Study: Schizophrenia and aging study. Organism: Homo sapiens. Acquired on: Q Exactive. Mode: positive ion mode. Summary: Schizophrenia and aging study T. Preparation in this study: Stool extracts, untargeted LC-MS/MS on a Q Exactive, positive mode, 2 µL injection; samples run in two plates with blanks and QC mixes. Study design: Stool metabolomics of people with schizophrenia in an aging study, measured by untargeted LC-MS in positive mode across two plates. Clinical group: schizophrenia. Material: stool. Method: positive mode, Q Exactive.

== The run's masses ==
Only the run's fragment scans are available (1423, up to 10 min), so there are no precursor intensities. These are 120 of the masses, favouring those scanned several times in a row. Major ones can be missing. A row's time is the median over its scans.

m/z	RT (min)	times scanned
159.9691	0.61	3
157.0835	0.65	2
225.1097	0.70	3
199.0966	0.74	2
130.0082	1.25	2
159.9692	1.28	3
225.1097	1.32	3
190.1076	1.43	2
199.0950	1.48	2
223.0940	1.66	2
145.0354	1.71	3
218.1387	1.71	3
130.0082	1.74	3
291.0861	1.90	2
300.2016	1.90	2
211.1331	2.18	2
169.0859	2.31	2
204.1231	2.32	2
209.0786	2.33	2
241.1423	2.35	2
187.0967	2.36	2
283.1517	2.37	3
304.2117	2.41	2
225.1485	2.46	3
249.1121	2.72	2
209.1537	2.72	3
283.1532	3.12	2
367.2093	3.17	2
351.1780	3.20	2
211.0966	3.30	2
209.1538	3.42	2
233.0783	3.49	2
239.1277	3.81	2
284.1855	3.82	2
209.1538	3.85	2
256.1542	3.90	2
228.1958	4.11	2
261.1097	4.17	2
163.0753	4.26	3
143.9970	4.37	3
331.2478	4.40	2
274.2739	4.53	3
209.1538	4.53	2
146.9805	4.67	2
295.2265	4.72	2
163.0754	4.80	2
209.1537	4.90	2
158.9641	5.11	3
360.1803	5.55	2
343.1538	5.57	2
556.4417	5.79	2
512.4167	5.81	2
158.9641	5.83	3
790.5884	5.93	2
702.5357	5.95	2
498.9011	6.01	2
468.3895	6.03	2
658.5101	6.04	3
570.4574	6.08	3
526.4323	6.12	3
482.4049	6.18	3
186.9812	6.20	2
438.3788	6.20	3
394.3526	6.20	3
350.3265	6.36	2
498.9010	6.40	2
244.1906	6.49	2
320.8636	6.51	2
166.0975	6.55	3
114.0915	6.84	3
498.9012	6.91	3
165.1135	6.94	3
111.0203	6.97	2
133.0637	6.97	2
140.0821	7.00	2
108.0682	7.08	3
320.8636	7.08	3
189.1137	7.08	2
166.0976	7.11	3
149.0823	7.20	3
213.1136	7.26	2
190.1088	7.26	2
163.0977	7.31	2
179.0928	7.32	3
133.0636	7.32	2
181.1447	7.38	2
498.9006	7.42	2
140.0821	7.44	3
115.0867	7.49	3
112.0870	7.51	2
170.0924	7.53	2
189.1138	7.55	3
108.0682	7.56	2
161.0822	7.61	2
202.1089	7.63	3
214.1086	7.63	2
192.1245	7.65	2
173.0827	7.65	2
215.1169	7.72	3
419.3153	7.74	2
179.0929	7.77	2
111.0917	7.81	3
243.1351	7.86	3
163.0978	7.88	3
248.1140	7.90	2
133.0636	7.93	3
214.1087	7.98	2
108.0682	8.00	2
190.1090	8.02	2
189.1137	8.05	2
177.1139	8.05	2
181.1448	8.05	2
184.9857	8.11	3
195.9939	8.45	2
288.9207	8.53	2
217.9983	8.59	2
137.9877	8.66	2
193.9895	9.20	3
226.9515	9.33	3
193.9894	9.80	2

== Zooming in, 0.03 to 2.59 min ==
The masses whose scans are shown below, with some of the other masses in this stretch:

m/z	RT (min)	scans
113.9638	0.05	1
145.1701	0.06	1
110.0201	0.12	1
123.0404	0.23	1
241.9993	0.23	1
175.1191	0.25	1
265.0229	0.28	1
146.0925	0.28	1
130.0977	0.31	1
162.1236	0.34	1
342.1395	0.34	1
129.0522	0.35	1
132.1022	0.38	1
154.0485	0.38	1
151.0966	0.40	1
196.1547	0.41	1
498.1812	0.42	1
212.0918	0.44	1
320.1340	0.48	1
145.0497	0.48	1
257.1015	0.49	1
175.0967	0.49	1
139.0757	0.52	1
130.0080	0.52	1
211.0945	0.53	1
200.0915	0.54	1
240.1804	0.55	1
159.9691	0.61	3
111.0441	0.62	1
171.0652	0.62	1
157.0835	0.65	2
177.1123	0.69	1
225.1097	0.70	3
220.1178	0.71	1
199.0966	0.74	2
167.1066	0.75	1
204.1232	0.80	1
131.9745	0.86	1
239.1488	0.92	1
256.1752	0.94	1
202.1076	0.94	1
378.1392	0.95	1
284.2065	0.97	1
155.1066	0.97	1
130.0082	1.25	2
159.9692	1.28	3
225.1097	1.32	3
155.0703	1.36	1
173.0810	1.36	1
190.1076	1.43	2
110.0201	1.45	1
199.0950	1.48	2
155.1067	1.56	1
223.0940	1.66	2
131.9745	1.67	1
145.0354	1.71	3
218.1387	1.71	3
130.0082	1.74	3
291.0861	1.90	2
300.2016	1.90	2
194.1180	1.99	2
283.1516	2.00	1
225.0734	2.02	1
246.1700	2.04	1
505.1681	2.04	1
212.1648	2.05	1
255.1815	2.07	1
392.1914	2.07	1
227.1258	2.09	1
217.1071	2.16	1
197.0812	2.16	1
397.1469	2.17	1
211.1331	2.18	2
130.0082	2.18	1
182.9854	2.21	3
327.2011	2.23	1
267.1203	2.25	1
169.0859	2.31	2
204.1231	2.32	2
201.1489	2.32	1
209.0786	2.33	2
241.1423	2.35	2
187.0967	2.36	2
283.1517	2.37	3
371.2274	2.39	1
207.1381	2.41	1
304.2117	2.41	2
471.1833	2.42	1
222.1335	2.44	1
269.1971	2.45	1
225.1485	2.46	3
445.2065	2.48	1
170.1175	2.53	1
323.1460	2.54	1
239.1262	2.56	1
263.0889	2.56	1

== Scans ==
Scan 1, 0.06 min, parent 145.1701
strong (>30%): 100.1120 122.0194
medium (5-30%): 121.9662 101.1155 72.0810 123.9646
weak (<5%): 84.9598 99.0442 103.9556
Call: Ion C8H21N2+, likely [M+H]+ of C8H20N2; structure open.
Annotated peaks:
  72.0810 C4H10N+ loss of C4H11N
  100.1120 C6H14N+ loss of C2H7N

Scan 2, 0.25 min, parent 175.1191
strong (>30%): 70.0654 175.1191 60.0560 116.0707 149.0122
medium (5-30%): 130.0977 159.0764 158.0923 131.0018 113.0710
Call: Level 3: C6H14N4O2 | [M+H]+ | Arginine or isomer | N=C(N)NCCCC(N)C(=O)O.
Annotated peaks:
  70.0654 C4H8N+
  113.0710 C5H9N2O+ loss of CH6N2O
  116.0707 C5H10NO2+ loss of CH5N3
  130.0977 C5H12N3O+ loss of CH3NO
  158.0923 C6H12N3O2+ loss of NH3
  175.1191 C6H15N4O2+ precursor

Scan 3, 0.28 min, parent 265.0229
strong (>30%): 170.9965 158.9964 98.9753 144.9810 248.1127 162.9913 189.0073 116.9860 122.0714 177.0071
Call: Probably not a sample metabolite as such: calcium adduct ion, CaC7H13O8+.

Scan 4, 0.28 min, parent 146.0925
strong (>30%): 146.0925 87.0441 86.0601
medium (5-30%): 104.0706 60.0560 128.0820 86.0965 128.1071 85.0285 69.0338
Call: C5H11N3O2, [M+H]+: 4-guanidinobutanoic acid or an isomer (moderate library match). NC(N)=NCCCC(=O)O.
Annotated peaks:
  69.0338 C4H5O+ loss of CH7N3O
  86.0601 C4H8NO+ loss of CH4N2O
  87.0441 C4H7O2+ loss of CH5N3
  104.0706 C4H10NO2+ loss of CH2N2
  128.0820 C5H10N3O+ loss of H2O
  146.0925 C5H12N3O2+ precursor

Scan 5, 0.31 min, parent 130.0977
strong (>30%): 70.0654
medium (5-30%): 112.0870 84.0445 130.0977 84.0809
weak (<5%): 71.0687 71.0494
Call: Ion C5H12N3O+, likely [M+H]+ of C5H11N3O; structure open.
Annotated peaks:
  70.0654 C4H8N+ loss of CH4N2O
  71.0494 C4H7O+ loss of CH5N3
  84.0445 C4H6NO+ loss of CH6N2
  112.0870 C5H10N3+ loss of H2O
  130.0977 C5H12N3O+ precursor
Ranked candidates for C5H11N3O [M+H]+:
  4-guanidinobutanal, N=C(N)NCCCC=O, p=0.30
  2-hydroxypyrrolidine-1-carboximidamide, N=C(N)N1CCCC1O, p=0.15
  something else, p=0.55

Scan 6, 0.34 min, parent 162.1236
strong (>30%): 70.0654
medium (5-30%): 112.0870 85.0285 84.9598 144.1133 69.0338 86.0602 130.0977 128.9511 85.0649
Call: Ion C6H16N3O2+, likely [M+H]+ of C6H15N3O2; structure open.
Annotated peaks:
  69.0338 C4H5O+
  70.0654 C4H8N+ loss of C2H8N2O2
  85.0285 C4H5O2+
  85.0649 C5H9O+ loss of CH7N3O
  86.0602 C4H8NO+ loss of C2H8N2O
  112.0870 C5H10N3+
  130.0977 C5H12N3O+ loss of CH4O
  144.1133 C6H14N3O+ loss of H2O

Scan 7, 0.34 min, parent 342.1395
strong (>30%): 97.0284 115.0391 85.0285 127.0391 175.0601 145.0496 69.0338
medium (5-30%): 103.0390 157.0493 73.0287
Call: Composition C12H24NO10+; not identified further.
Annotated peaks:
  69.0338 C4H5O+
  73.0287 C3H5O2+
  85.0285 C4H5O2+
  97.0284 C5H5O2+
  103.0390 C4H7O3+
  115.0391 C5H7O3+
  127.0391 C6H7O3+
  145.0496 C6H9O4+
  157.0493 C7H9O4+
  175.0601 C7H11O5+

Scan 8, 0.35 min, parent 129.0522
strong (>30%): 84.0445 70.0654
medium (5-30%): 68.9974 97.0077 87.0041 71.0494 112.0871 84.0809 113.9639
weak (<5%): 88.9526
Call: Low-mass fragments fit 84.0445 C4H6NO+. Often a marker: 84.0445 (glutamate or glutamine fragment); isomers are possible. No formula scored well. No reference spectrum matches.

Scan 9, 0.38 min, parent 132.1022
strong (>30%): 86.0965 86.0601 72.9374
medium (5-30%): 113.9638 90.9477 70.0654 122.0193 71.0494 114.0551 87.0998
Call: Ion C6H14NO2+, likely [M+H]+ of C6H13NO2; structure open. Likely class: Carboxylic acids and derivatives.
Annotated peaks:
  70.0654 C4H8N+ loss of C2H6O2
  71.0494 C4H7O+ loss of C2H7NO
  86.0601 C4H8NO+ loss of C2H6O
  86.0965 C5H12N+ loss of CH2O2
Ranked candidates for C6H13NO2 [M+H]+:
  Leucine, CC(C)CC(N)C(=O)O, p=0.28
  Isoleucine, CCC(C)C(N)C(=O)O, p=0.12
  Norleucine, CCCCC(N)C(=O)O, p=0.05
  something else, p=0.55

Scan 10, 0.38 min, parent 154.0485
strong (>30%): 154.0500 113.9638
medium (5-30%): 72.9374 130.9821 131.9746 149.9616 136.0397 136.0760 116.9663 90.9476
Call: Ion C7H8NO3+, likely [M+H]+ of C7H7NO3; structure open. Some main peaks are unassigned, so the spectrum may be mixed.

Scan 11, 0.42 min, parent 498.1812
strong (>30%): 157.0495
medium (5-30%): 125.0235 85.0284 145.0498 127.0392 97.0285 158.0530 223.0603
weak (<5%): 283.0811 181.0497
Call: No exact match. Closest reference: Orcinol gentiobioside, Cc1cc(O)cc(OC2OC(COC3OC(CO)C(O)C(O)C3O)C(O)C(O)C2O)c1 ([M+NH4]+ 466.1919), shifted by +31.9898 (+O2). That gives C19H28O14 ([M+NH4]+). The formula is firmer than the structure.
Annotated peaks:
  85.0284 C4H5O2+
  97.0285 C5H5O2+
  127.0392 C6H7O3+
  145.0498 C6H9O4+
  157.0495 C7H9O4+
  181.0497 C9H9O4+
  223.0603 C11H11O5+

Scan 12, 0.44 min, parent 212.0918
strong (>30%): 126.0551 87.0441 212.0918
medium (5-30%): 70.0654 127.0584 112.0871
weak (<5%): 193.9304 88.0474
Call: Composition C10H14NO4+; not identified further. Likely class: Pyridines and derivatives.
Annotated peaks:
  70.0654 C4H8N+
  87.0441 C4H7O2+
  126.0551 C6H8NO2+ loss of C4H6O2
  212.0918 C10H14NO4+ precursor
Ranked candidates for C10H13NO4 [M+H]+:
  4-(3-hydroxy-2-methyl-4-oxo-1-pyridinyl)butanoic acid, Cc1c(O)c(=O)ccn1CCCC(=O)O, p=0.27
  something else, p=0.73

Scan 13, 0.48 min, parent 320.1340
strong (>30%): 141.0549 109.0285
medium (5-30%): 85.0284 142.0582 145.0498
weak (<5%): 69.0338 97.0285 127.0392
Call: Ion C13H22NO8+, likely [M+NH4]+ of C13H18O8; structure open.
Annotated peaks:
  69.0338 C4H5O+
  85.0284 C4H5O2+
  97.0285 C5H5O2+
  109.0285 C6H5O2+
  127.0392 C6H7O3+
  141.0549 C7H9O3+
  145.0498 C6H9O4+
Ranked candidates for C13H18O8 [M+NH4]+:
  Methoxybenzenediol + O-Hex, COc1cc(O)ccc1OC1OC(CO)C(O)C(O)C1O, p=0.26
  COc1cc(O)cc(OC2OC(CO)C(O)C(O)C2O)c1, p=0.13
  Tachioside, COc1cc(OC2OC(CO)C(O)C(O)C2O)ccc1O, p=0.12
  COc1ccc(O)c(OC2OC(CO)C(O)C(O)C2O)c1, p=0.07
  COc1c(O)cccc1OC1OC(CO)C(O)C(O)C1O, p=0.06
  something else, p=0.36

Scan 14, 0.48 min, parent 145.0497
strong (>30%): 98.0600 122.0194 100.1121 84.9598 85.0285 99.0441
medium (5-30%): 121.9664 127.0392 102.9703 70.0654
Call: Precursor loses H2O to 127.0392, CH2O2 to 99.0441, C2H4O2 to 85.0285. Low-mass fragments fit 127.0392 C6H7O3+, 99.0441 C5H7O2+, 85.0285 C4H5O2+. No formula scored well. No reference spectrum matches.

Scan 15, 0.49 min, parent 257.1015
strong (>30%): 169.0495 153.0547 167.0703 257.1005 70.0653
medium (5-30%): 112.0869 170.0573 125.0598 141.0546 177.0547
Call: Precursor loses C5H8O4 to 125.0598. Low-mass fragments fit 169.0495 C8H9O4+, 153.0547 C8H9O3+, 141.0546 C7H9O3+, 125.0598 C7H9O2+, 112.0869 C5H10N3+, 70.0653 C4H8N+. Often a marker: 70.0653 (proline immonium); isomers are possible. No formula scored well. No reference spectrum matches.

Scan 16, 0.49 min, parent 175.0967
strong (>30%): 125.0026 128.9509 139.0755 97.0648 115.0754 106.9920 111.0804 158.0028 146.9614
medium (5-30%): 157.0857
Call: Precursor loses H2O to 157.0857, 2 H2O to 139.0755, C2H4O2 to 115.0754, CH2O2 + H2O to 111.0804. Low-mass fragments fit 157.0857 C8H13O3+, 115.0754 C6H11O2+, 111.0804 C7H11O+, 97.0648 C6H9O+. No formula scored well. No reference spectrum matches.

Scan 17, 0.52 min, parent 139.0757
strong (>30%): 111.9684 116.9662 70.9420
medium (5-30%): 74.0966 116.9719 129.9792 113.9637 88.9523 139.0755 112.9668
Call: Best ion formula, uncertain: C8H11O2+. The call may need more than this one scan. Some main peaks are unassigned, so the spectrum may be mixed.

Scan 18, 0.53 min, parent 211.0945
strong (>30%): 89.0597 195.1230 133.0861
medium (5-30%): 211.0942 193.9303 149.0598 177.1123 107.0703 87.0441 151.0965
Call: Low-mass fragments fit 133.0861 C6H13O3+, 107.0703 C4H11O3+, 89.0597 C4H9O2+, 87.0441 C4H7O2+. Often a marker: 133.0861 (polyethylene glycol unit), 89.0597 (polyethylene glycol unit); isomers are possible. No formula scored well. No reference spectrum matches.

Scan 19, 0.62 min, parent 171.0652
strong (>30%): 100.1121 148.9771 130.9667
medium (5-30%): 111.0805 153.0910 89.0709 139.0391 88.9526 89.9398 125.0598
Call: Ion C8H11O4+, likely [M+H]+ of C8H10O4; structure open. Some main peaks are unassigned, so the spectrum may be mixed.

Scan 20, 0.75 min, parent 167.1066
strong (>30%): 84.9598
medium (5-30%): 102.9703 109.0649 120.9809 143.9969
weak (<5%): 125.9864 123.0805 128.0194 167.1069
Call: Ion C10H15O2+, likely [M+H]+ of C10H14O2; structure open. Some main peaks are unassigned, so the spectrum may be mixed.

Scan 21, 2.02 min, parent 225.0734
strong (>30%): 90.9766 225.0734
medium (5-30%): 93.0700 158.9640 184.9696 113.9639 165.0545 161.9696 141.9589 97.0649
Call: Composition C9H14NaO5+; not identified further. Another ion of the same compound would help confirm this.

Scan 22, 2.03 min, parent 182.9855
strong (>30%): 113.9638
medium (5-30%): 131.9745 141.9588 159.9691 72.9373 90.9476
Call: Likely inorganic or metal-containing ion.

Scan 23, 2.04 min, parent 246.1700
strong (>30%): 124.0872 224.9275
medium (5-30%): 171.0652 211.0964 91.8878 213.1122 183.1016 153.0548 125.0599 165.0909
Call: Best ion formula, uncertain: C12H24NO4+.

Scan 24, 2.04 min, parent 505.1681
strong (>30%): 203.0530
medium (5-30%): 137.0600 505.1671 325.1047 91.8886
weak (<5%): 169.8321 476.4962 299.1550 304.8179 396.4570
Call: Ion C23H30NaO11+, likely [M+Na]+ of C23H30O11; structure open. A better scan would help confirm this.
Annotated peaks:
  137.0600 C8H9O2+
  203.0530 C6H12NaO6+
  325.1047 C17H18NaO5+
  505.1671 C23H30NaO11+ precursor
Ranked candidates for C23H30O11 [M+Na]+:
  Hovetrichoside A, COc1cc(C(CO)C(OC2OC(CO)C(O)C(O)C2O)c2ccc(O)c(OC)c2)ccc1O, p=0.32
  COc1cc(C(OC2OC(CO)C(O)C(O)C2O)C(CO)Oc2ccccc2OC)ccc1O (in silico), p=0.04
  something else, p=0.64

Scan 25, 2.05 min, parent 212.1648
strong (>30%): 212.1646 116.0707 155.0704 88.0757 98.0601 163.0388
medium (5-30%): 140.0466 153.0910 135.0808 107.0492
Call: Best ion formula, uncertain: C12H22NO2+. The call may need more than this one scan.
Annotated peaks:
  88.0757 C4H10NO+
  98.0601 C5H8NO+
  107.0492 C7H7O+
  116.0707 C5H10NO2+ loss of C7H12
  135.0808 C9H11O+
  153.0910 C9H13O2+ loss of C3H9N
  212.1646 C12H22NO2+ precursor

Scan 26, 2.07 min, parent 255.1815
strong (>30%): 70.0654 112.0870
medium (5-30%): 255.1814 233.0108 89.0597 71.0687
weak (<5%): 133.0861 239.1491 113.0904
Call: Best ion formula, uncertain: C12H23N4O2+.
Annotated peaks:
  70.0654 C4H8N+
  112.0870 C5H10N3+
  255.1814 C12H23N4O2+ precursor

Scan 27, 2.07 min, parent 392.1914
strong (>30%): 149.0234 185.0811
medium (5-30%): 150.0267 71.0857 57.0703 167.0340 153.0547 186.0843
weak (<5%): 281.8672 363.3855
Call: Best ion formula, uncertain: C17H30NO9+.
Annotated peaks:
  57.0703 C4H9+
  71.0857 C5H11+
  149.0234 C8H5O3+
  153.0547 C8H9O3+
  167.0340 C8H7O4+
  185.0811 C9H13O4+

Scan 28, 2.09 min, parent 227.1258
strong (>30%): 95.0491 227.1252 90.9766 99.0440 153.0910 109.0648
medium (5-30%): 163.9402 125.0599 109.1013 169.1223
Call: Low-mass fragments fit 169.1223 C10H17O2+, 153.0910 C9H13O2+, 99.0440 C5H7O2+, 95.0491 C6H7O+. No formula scored well. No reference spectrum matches.

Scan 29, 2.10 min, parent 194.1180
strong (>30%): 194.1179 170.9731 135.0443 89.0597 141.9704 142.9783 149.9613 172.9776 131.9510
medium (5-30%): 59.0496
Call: Best ion formula, uncertain: C11H16NO2+. The call may need more than this one scan. Some main peaks are unassigned, so the spectrum may be mixed.

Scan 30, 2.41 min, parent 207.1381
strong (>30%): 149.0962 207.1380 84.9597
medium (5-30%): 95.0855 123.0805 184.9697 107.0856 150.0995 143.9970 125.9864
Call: Ion C13H19O2+, likely [M+H]+ of C13H18O2; structure open.
Annotated peaks:
  95.0855 C7H11+
  107.0856 C8H11+
  123.0805 C8H11O+ loss of C5H8O
  149.0962 C10H13O+ loss of C3H6O
  207.1380 C13H19O2+ precursor
Ranked candidates for C13H18O2 [M+H]+:
  3,5,5-trimethyl-4-[(E)-3-oxobut-1-enyl]cyclohex-3-en-1-one, CC(=O)C=CC1=C(C)CC(=O)CC1(C)C, p=0.07
  4-Oxo-b-ionone, CC(=O)C=CC1=C(C)C(=O)CCC1(C)C, p=0.03
  something else, p=0.90

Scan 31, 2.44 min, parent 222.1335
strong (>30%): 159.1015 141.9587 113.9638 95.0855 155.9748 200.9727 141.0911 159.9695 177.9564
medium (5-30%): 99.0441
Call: Ion C9H20NO5+, likely [M+NH4]+ of C9H16O5; structure open. Some main peaks are unassigned, so the spectrum may be mixed.

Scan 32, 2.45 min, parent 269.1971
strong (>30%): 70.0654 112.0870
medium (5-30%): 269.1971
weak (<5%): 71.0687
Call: Best ion formula, uncertain: C13H25N4O2+.
Annotated peaks:
  70.0654 C4H8N+
  112.0870 C5H10N3+
  269.1971 C13H25N4O2+ precursor

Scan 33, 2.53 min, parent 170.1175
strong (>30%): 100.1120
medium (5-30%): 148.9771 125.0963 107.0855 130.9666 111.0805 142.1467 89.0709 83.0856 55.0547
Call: Ion C9H16NO2+, likely [M+H]+ of C9H15NO2; structure open.
Annotated peaks:
  55.0547 C4H7+
  83.0856 C6H11+ loss of C3H5NO2
  100.1120 C6H14N+ loss of C3H2O2
  107.0855 C8H11+ loss of CH5NO2
  111.0805 C7H11O+ loss of C2H5NO
  125.0963 C8H13O+ loss of CH3NO

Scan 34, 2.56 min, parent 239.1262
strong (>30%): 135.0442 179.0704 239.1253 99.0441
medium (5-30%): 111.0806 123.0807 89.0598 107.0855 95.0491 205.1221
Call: Best ion formula, uncertain: C11H20NaO4+. A better scan would help confirm this.

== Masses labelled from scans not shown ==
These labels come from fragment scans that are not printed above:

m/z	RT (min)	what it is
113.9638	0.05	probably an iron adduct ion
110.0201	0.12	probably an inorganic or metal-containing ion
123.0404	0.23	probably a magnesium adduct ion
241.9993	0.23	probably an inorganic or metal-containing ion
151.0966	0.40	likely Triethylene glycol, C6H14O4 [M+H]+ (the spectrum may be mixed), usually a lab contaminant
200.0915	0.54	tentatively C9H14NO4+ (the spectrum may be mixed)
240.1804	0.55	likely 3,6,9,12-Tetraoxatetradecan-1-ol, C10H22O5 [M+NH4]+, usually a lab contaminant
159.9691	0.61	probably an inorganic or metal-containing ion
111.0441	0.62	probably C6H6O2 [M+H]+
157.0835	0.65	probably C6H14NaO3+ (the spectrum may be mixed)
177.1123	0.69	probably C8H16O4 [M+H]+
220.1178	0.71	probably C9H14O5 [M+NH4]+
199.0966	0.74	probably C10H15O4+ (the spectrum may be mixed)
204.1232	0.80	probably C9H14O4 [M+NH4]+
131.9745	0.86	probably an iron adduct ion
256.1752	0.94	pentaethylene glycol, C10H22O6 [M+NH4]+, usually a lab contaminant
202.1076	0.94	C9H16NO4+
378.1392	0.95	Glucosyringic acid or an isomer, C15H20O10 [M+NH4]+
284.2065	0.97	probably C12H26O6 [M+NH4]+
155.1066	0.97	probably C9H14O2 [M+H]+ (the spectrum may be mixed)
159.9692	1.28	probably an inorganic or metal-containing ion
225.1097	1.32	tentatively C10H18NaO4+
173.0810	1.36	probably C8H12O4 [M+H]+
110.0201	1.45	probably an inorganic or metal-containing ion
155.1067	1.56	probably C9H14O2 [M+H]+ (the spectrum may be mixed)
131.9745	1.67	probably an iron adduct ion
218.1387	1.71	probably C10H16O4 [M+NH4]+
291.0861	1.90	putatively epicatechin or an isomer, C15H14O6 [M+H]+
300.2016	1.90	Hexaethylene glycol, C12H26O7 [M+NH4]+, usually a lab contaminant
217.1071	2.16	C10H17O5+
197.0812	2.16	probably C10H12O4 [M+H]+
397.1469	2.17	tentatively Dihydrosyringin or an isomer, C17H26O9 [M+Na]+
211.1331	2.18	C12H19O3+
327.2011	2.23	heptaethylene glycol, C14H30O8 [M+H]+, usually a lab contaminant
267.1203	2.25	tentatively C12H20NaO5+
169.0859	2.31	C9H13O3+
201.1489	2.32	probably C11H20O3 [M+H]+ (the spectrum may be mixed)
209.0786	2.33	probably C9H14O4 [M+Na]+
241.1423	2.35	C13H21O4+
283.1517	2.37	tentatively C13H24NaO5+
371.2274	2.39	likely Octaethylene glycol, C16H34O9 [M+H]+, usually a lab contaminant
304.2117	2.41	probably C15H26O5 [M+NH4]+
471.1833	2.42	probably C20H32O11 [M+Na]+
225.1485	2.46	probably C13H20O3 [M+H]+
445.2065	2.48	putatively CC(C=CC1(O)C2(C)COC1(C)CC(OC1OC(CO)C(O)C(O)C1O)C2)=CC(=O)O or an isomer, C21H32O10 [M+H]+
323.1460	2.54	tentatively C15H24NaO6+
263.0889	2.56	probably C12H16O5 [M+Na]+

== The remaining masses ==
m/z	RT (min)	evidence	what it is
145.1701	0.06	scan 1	probably C8H20N2 [M+H]+
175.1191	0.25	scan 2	tentatively Arginine or an isomer, C6H14N4O2 [M+H]+
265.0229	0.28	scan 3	probably a calcium adduct ion
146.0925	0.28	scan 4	tentatively 4-guanidinobutanoic acid or an isomer, C5H11N3O2 [M+H]+
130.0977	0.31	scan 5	probably C5H11N3O [M+H]+
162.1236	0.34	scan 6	probably C6H15N3O2 [M+H]+
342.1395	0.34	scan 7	C12H24NO10+
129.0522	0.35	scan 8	unassigned
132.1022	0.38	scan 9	probably C6H13NO2 [M+H]+
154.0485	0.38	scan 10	probably C7H7NO3 [M+H]+ (the spectrum may be mixed)
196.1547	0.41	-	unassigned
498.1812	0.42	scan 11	probably C19H28O14 [M+NH4]+
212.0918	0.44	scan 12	C10H14NO4+
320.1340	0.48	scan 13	probably C13H18O8 [M+NH4]+
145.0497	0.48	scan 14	unassigned
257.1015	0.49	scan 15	unassigned
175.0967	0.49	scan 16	unassigned
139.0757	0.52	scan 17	tentatively C8H11O2+ (the spectrum may be mixed)
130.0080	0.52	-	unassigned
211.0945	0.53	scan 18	unassigned
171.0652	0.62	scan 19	probably C8H10O4 [M+H]+ (the spectrum may be mixed)
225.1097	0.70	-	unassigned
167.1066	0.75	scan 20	probably C10H14O2 [M+H]+ (the spectrum may be mixed)
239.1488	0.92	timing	probably [M+H]+ of the molecule that gives 256.1752 (pentaethylene glycol), usually a lab contaminant
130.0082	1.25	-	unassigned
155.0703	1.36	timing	probably [M+H-H2O]+ of the molecule that gives 173.0810 (C8H12O4)
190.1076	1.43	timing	probably [M+NH4]+ of the molecule that gives 173.0810 (C8H12O4)
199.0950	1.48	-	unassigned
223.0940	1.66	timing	probably [M+Na]+ of the molecule that gives 218.1387 (C10H16O4)
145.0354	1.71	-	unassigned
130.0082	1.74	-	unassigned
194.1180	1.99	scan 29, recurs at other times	tentatively C11H16NO2+ (the spectrum may be mixed) (perhaps background, or a peak's tail)
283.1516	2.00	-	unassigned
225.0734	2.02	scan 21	probably C9H14NaO5+
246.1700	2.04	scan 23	tentatively C12H24NO4+
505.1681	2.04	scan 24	probably C23H30O11 [M+Na]+
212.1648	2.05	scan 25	tentatively C12H22NO2+
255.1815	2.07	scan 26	tentatively C12H23N4O2+
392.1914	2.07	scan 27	tentatively C17H30NO9+
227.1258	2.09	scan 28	unassigned
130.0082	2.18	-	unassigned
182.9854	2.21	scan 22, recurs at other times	probably an inorganic or metal-containing ion (perhaps background, or a peak's tail)
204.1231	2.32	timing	probably [M+NH4]+ of the molecule that gives 209.0786 (C9H14O4)
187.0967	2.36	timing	probably [M+H-H2O]+ of the molecule that gives 222.1335 (C9H16O5)
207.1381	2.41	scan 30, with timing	probably [M+H-H2O]+ of the molecule that gives 225.1485 (C13H20O3)
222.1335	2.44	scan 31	probably C9H16O5 [M+NH4]+ (the spectrum may be mixed)
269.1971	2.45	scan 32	tentatively C13H25N4O2+
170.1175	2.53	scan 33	probably C9H15NO2 [M+H]+
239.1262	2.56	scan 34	tentatively C11H20NaO4+

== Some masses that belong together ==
- At 0.94 min, 2 masses probably come from one molecule, pentaethylene glycol (C10H22O6), usually a lab contaminant: 256.1752 [M+NH4]+ and 239.1488 [M+H]+.
- At 1.36 min, 3 masses probably come from one molecule, C8H12O4: 173.0810 [M+H]+, 190.1076 [M+NH4]+ and 155.0703 [M+H-H2O]+.
- At 1.71 min, 2 masses probably come from one molecule, C10H16O4: 218.1387 [M+NH4]+ and 223.0940 [M+Na]+.
- At 2.33 min, 2 masses probably come from one molecule, C9H14O4: 209.0786 [M+Na]+ and 204.1231 [M+NH4]+.
- At 2.44 min, 2 masses probably come from one molecule, C9H16O5: 222.1335 [M+NH4]+ and 187.0967 [M+H-H2O]+.
- At 2.46 min, 2 masses probably come from one molecule, C13H20O3: 225.1485 [M+H]+ and 207.1381 [M+H-H2O]+.